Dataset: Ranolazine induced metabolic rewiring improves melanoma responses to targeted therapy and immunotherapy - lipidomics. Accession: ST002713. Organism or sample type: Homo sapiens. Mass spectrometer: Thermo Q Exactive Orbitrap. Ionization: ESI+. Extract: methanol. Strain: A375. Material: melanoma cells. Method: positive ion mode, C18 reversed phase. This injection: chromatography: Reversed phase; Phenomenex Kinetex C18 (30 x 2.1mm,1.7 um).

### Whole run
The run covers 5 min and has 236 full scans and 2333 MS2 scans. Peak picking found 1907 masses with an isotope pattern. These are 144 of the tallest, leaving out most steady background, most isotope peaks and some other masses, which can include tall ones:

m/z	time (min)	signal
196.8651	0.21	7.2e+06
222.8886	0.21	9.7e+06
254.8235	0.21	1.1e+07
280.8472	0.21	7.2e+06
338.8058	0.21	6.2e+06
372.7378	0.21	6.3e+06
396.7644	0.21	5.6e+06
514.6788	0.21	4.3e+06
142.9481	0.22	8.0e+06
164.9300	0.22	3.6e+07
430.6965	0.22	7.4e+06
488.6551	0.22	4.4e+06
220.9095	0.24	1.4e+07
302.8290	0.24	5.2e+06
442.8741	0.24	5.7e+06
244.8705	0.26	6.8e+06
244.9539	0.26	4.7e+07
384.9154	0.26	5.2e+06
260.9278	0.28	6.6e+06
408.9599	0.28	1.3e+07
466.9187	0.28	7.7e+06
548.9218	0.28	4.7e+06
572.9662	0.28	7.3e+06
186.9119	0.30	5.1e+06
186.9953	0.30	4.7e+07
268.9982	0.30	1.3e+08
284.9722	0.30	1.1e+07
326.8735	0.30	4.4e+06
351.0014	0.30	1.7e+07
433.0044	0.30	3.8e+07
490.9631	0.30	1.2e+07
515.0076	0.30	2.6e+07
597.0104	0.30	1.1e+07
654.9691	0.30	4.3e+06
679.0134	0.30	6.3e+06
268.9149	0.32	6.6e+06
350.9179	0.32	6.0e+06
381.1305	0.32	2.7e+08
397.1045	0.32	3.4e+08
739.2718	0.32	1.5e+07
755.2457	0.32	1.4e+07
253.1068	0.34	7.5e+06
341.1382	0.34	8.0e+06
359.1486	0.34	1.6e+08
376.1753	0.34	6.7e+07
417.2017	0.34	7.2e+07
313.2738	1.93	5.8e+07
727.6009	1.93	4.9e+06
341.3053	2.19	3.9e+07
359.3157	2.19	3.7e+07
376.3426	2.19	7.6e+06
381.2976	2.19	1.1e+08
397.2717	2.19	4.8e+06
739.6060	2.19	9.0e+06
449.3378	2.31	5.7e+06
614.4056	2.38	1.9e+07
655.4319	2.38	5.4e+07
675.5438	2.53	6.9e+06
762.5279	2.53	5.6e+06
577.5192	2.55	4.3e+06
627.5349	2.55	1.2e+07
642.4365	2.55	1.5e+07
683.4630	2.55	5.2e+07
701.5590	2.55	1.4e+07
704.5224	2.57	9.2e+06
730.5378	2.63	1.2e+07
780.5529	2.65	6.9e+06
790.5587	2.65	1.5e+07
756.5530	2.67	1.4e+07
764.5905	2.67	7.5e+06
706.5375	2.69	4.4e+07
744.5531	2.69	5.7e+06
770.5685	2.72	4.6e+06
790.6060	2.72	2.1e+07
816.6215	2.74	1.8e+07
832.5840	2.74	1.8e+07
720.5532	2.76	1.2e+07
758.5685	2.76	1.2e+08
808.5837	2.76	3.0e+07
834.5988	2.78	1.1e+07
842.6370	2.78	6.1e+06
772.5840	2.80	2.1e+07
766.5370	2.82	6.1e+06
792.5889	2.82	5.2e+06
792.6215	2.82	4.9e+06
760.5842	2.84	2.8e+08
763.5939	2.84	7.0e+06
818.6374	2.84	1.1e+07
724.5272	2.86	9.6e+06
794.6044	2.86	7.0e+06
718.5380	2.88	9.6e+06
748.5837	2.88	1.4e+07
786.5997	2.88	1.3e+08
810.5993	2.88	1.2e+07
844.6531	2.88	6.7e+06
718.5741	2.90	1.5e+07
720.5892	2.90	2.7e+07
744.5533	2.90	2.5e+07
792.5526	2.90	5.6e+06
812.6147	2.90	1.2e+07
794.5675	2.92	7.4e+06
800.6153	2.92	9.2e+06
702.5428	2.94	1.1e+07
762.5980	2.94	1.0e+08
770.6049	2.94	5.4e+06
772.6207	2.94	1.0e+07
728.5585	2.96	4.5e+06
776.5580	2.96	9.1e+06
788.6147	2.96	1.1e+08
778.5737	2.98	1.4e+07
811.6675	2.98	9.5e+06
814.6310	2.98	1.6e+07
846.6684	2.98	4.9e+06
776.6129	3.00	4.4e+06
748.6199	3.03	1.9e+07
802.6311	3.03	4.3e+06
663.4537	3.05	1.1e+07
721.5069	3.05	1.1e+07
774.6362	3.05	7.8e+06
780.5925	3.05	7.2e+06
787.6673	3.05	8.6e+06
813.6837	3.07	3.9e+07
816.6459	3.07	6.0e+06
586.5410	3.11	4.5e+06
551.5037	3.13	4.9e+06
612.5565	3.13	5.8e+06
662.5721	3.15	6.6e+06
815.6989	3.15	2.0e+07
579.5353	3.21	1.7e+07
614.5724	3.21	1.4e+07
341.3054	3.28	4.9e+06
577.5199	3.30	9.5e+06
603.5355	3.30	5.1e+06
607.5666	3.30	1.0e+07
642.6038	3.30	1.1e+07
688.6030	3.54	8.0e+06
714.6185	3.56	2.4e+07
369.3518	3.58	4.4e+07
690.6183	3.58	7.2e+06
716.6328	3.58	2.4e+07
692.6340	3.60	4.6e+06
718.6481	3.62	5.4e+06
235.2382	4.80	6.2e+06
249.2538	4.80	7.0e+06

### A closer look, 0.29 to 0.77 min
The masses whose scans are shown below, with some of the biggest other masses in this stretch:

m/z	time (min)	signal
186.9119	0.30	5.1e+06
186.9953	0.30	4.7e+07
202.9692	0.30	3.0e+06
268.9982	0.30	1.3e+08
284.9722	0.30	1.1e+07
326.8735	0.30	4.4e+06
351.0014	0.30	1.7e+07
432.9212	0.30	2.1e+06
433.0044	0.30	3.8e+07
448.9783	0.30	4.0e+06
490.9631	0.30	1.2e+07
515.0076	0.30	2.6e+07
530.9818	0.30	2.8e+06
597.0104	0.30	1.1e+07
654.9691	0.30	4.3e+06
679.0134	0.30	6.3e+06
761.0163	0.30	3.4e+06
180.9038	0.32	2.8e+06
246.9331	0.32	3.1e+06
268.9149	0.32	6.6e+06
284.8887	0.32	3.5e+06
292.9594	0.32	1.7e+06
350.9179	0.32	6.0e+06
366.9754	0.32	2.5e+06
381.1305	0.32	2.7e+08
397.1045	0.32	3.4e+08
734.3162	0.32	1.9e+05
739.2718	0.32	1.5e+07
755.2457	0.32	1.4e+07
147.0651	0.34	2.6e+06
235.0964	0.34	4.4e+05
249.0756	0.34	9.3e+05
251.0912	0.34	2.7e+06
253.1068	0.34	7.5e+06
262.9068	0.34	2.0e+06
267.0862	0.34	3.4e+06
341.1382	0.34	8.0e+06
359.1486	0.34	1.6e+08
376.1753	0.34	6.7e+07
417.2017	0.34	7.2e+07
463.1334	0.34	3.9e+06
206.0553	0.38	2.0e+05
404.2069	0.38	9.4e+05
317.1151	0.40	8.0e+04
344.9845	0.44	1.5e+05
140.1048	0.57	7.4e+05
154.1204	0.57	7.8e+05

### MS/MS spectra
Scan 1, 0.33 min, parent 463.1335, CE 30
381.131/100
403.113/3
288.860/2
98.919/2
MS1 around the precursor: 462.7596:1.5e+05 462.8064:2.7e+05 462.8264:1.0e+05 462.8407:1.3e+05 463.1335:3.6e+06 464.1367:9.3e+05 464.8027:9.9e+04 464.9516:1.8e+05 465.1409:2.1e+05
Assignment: Tentative formulas, best first: C33H19O3+ 0.15.

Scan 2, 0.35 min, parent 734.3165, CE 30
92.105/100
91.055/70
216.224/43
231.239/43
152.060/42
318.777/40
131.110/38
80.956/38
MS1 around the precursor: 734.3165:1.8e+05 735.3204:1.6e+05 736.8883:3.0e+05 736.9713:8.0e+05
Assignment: Best ion formula, uncertain: C40H48NO12+. This ion alone may not settle the call. Some main peaks are unassigned, so the spectrum may be mixed.

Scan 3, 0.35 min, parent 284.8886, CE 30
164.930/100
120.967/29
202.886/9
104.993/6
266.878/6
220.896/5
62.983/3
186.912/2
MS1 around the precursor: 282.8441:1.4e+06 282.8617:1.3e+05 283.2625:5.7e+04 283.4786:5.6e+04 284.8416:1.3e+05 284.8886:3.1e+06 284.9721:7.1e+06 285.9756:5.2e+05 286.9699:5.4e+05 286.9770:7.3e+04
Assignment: Likely inorganic or metal-containing ion. The spectrum may be mixed.

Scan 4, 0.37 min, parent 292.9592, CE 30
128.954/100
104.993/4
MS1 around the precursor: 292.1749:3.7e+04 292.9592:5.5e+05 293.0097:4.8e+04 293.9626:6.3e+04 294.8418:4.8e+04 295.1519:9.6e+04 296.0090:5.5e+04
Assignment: Likely inorganic or metal-containing ion.

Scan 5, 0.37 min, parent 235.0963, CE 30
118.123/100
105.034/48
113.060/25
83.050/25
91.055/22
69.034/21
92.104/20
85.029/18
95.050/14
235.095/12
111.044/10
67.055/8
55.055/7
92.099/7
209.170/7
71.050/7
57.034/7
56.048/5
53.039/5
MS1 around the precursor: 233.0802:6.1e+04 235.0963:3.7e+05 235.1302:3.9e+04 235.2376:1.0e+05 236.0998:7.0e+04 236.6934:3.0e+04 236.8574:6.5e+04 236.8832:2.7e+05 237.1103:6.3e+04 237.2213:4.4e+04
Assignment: Ion formula C13H15O4+; adduct and structure open.
Assigned peaks:
m/z 235.095 C13H15O4+ precursor
m/z 113.060 C6H9O2+
m/z 111.044 C6H7O2+
m/z 105.034 C7H5O+
m/z 95.050 C6H7O+
m/z 91.055 C7H7+
m/z 85.029 C4H5O2+
m/z 83.050 C5H7O+
m/z 71.050 C4H7O+
m/z 69.034 C4H5O+
m/z 67.055 C5H7+
m/z 57.034 C3H5O+
m/z 55.055 C4H7+
m/z 53.039 C4H5+
Ranked candidates:
12% 10-phenyl-3,6,9,11-tetraoxatricyclo[5.4.0.02,4]undecane, c1ccc(C2OCC3OCC4OC4C3O2)cc1 as [M+H]+
7% 2-phenyl-4,4a,8,8a-tetrahydropyrano[3,2-d][1,3]dioxin-8-ol, OC1C=COC2COC(c3ccccc3)OC12 as [M+H]+
6% OC1COC=CC2OC(c3ccccc3)OC12 as [M+H]+
4% 2-phenyl-4,4a,8,8a-tetrahydropyrano[3,2-d][1,3]dioxin-7-one, O=C1COC2COC(c3ccccc3)OC2C1 as [M+H]+
4% OC1CC(O)C2OC(c3ccccc3)OCC2O1 as [M+H-H2O]+ (in silico)
67% not listed

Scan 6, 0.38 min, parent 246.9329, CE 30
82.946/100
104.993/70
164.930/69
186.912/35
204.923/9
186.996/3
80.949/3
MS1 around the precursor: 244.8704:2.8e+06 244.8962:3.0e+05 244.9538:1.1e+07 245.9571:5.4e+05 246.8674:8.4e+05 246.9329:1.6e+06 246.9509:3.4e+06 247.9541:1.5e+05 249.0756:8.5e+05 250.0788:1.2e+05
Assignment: Likely inorganic or metal-containing ion. The spectrum may be mixed.

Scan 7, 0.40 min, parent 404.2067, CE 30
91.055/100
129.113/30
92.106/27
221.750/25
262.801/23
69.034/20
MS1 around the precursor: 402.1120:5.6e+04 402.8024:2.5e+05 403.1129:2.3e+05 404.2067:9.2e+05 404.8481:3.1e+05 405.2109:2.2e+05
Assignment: Best ion formula, uncertain: C22H30NO6+. A better scan would help confirm this.
Assigned peaks:
m/z 91.055 C7H7+
m/z 69.034 C4H5O+

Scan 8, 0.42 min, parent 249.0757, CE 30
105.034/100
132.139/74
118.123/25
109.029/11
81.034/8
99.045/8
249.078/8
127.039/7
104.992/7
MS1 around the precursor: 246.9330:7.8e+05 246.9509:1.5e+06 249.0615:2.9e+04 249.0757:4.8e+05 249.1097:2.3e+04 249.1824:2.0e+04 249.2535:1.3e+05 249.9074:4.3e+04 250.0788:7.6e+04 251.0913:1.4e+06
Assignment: Best ion formula, uncertain: C13H13O5+.
Assigned peaks:
m/z 249.078 C13H13O5+ precursor
m/z 127.039 C6H7O3+
m/z 109.029 C6H5O2+
m/z 105.034 C7H5O+
m/z 99.045 C5H7O2+
m/z 81.034 C5H5O+

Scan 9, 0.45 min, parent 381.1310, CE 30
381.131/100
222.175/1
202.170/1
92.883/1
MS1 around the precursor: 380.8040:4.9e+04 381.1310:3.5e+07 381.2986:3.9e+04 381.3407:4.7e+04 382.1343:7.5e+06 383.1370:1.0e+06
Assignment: Ion formula C20H22NaO6+; adduct and structure open. This ion alone may not settle the call.

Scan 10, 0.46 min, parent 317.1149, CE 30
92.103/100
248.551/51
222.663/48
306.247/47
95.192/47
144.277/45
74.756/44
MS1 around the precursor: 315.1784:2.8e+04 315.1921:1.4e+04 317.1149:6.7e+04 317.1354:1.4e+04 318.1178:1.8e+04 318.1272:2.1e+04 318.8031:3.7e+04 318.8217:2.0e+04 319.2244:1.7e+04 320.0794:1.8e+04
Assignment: Ion formula C16H22KO4+; adduct and structure open. This ion alone may not settle the call. Some main peaks are unassigned, so the spectrum may be mixed.

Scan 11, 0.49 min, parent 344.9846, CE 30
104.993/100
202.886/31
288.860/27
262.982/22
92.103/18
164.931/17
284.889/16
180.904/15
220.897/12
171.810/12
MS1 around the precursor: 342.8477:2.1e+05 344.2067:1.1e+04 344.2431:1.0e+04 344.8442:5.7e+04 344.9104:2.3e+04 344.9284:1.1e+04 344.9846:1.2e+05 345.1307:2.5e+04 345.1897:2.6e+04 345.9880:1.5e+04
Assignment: Likely inorganic or metal-containing ion. A better scan would help confirm this. The spectrum may be mixed.

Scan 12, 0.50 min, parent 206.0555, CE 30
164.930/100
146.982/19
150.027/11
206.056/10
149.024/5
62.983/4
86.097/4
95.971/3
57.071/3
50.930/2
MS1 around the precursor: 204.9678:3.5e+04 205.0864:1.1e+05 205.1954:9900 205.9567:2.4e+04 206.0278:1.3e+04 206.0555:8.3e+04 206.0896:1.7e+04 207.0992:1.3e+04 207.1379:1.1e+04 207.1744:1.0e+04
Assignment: Best ion formula, uncertain: C5H14NNaO4P+. Some main peaks are unassigned, so the spectrum may be mixed.

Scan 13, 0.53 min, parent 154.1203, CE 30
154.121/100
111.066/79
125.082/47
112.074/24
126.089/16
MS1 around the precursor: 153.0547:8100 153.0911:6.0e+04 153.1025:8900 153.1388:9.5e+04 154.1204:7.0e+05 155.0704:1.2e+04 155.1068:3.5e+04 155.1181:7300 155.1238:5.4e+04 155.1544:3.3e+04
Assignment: Best ion formula, uncertain: C7H17NNaO+.
Assigned peaks:
m/z 154.121 C7H17NNaO+ precursor
m/z 126.089 C5H13NNaO+
m/z 112.074 C4H11NNaO+
Ranked candidates for C7H17NO [M+Na]+:
27% N,N-diethylpropan-2-amine oxide, CC[N+]([O-])(CC)C(C)C
7% N,N-diethylpropan-1-amine oxide, CCC[N+]([O-])(CC)CC (in silico)
66% not listed

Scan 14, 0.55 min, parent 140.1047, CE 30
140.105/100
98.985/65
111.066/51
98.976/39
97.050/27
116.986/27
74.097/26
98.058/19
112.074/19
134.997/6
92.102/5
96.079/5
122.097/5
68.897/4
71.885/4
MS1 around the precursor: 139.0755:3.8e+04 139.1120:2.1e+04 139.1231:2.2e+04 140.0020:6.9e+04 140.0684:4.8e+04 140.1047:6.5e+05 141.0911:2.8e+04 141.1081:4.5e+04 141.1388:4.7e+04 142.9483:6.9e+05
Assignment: Neutral losses: C2H4 to 112.074, C3H6 to 98.058. Small ions: 74.097 C4H12N+.

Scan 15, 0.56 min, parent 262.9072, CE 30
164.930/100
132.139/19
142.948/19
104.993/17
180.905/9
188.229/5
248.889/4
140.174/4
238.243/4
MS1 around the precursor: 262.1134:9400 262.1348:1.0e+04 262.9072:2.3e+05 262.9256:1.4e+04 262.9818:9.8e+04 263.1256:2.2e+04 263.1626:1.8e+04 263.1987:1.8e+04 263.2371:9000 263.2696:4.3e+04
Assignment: Likely inorganic or metal-containing ion. The spectrum may be mixed.

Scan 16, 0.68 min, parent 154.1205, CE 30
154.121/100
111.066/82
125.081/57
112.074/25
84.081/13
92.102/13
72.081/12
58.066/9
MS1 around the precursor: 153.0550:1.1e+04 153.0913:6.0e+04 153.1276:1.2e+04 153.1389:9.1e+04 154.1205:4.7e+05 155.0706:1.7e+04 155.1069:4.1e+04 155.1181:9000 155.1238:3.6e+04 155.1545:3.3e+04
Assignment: Best ion formula, uncertain: C7H17NNaO+. A better scan would help confirm this.
Assigned peaks:
m/z 154.121 C7H17NNaO+ precursor
m/z 112.074 C4H11NNaO+
m/z 84.081 C5H10N+
m/z 72.081 C4H10N+
m/z 58.066 C3H8N+
Ranked candidates for C7H17NO [M+Na]+:
18% N,N-diethylpropan-2-amine oxide, CC[N+]([O-])(CC)C(C)C
5% N,N-diethylpropan-1-amine oxide, CCC[N+]([O-])(CC)CC (in silico)
77% not listed

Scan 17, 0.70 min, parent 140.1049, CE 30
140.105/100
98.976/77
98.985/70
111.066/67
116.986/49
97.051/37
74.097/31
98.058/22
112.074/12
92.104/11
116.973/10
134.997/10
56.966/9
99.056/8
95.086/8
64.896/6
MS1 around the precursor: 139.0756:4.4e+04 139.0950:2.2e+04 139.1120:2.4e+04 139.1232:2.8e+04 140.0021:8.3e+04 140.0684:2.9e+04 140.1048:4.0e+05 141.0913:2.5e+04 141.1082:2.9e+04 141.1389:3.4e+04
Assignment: Neutral losses: C2H4 to 112.074, C3H6 to 98.058. Small ions: 74.097 C4H12N+.

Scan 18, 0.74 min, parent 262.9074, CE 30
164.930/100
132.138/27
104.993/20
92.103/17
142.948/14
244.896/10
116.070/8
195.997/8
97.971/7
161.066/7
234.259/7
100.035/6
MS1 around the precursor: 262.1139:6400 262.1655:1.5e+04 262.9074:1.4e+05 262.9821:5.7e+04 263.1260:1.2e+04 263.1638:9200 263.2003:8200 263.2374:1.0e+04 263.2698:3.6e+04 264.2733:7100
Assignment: Likely inorganic or metal-containing ion. A better scan would help confirm this. The spectrum may be mixed.

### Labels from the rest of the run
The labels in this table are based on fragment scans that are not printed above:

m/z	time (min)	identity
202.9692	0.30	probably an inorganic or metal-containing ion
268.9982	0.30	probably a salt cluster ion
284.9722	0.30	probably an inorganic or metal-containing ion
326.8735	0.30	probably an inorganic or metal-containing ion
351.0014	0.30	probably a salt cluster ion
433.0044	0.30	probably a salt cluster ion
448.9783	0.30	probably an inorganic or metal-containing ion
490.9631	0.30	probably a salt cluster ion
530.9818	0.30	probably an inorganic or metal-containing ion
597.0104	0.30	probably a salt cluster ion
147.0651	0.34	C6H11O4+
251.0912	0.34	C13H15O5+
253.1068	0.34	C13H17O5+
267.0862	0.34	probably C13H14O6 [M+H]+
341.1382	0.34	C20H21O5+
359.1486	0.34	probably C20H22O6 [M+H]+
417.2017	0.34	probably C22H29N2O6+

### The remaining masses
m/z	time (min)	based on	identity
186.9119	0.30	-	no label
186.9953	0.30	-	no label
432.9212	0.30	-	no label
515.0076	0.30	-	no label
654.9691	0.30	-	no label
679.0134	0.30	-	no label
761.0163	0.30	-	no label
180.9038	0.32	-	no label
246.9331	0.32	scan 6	probably an inorganic or metal-containing ion
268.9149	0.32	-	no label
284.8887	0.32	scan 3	probably an inorganic or metal-containing ion
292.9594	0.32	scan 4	probably an inorganic or metal-containing ion
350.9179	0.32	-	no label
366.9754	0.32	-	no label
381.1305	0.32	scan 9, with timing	probably [M+Na]+ of the molecule that gives 359.1486 (C20H22O6)
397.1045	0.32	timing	probably [M+K]+ of the molecule that gives 359.1486 (C20H22O6)
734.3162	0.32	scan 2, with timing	probably [2M+NH4]+ of the molecule that gives 359.1486 (C20H22O6)
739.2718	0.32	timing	probably [2M+Na]+ of the molecule that gives 359.1486 (C20H22O6)
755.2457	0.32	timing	probably [2M+K]+ of the molecule that gives 359.1486 (C20H22O6)
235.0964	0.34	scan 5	C13H15O4+
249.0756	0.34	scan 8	tentatively C13H13O5+
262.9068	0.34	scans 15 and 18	probably an inorganic or metal-containing ion
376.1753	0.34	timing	probably [M+NH4]+ of the molecule that gives 359.1486 (C20H22O6)
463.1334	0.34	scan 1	no label
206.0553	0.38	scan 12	tentatively C5H14NNaO4P+ (the spectrum may be mixed)
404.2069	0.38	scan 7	tentatively C22H30NO6+
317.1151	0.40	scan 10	probably C16H22KO4+ (the spectrum may be mixed)
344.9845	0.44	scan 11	probably an inorganic or metal-containing ion
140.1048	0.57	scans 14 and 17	no label
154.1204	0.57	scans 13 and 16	tentatively C7H17NNaO+

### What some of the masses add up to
- At 0.34 min, 7 masses probably come from one molecule, C20H22O6: 359.1486 [M+H]+, 381.1305 [M+Na]+, 376.1753 [M+NH4]+, 397.1045 [M+K]+, 739.2718 [2M+Na]+, 734.3162 [2M+NH4]+ and 755.2457 [2M+K]+.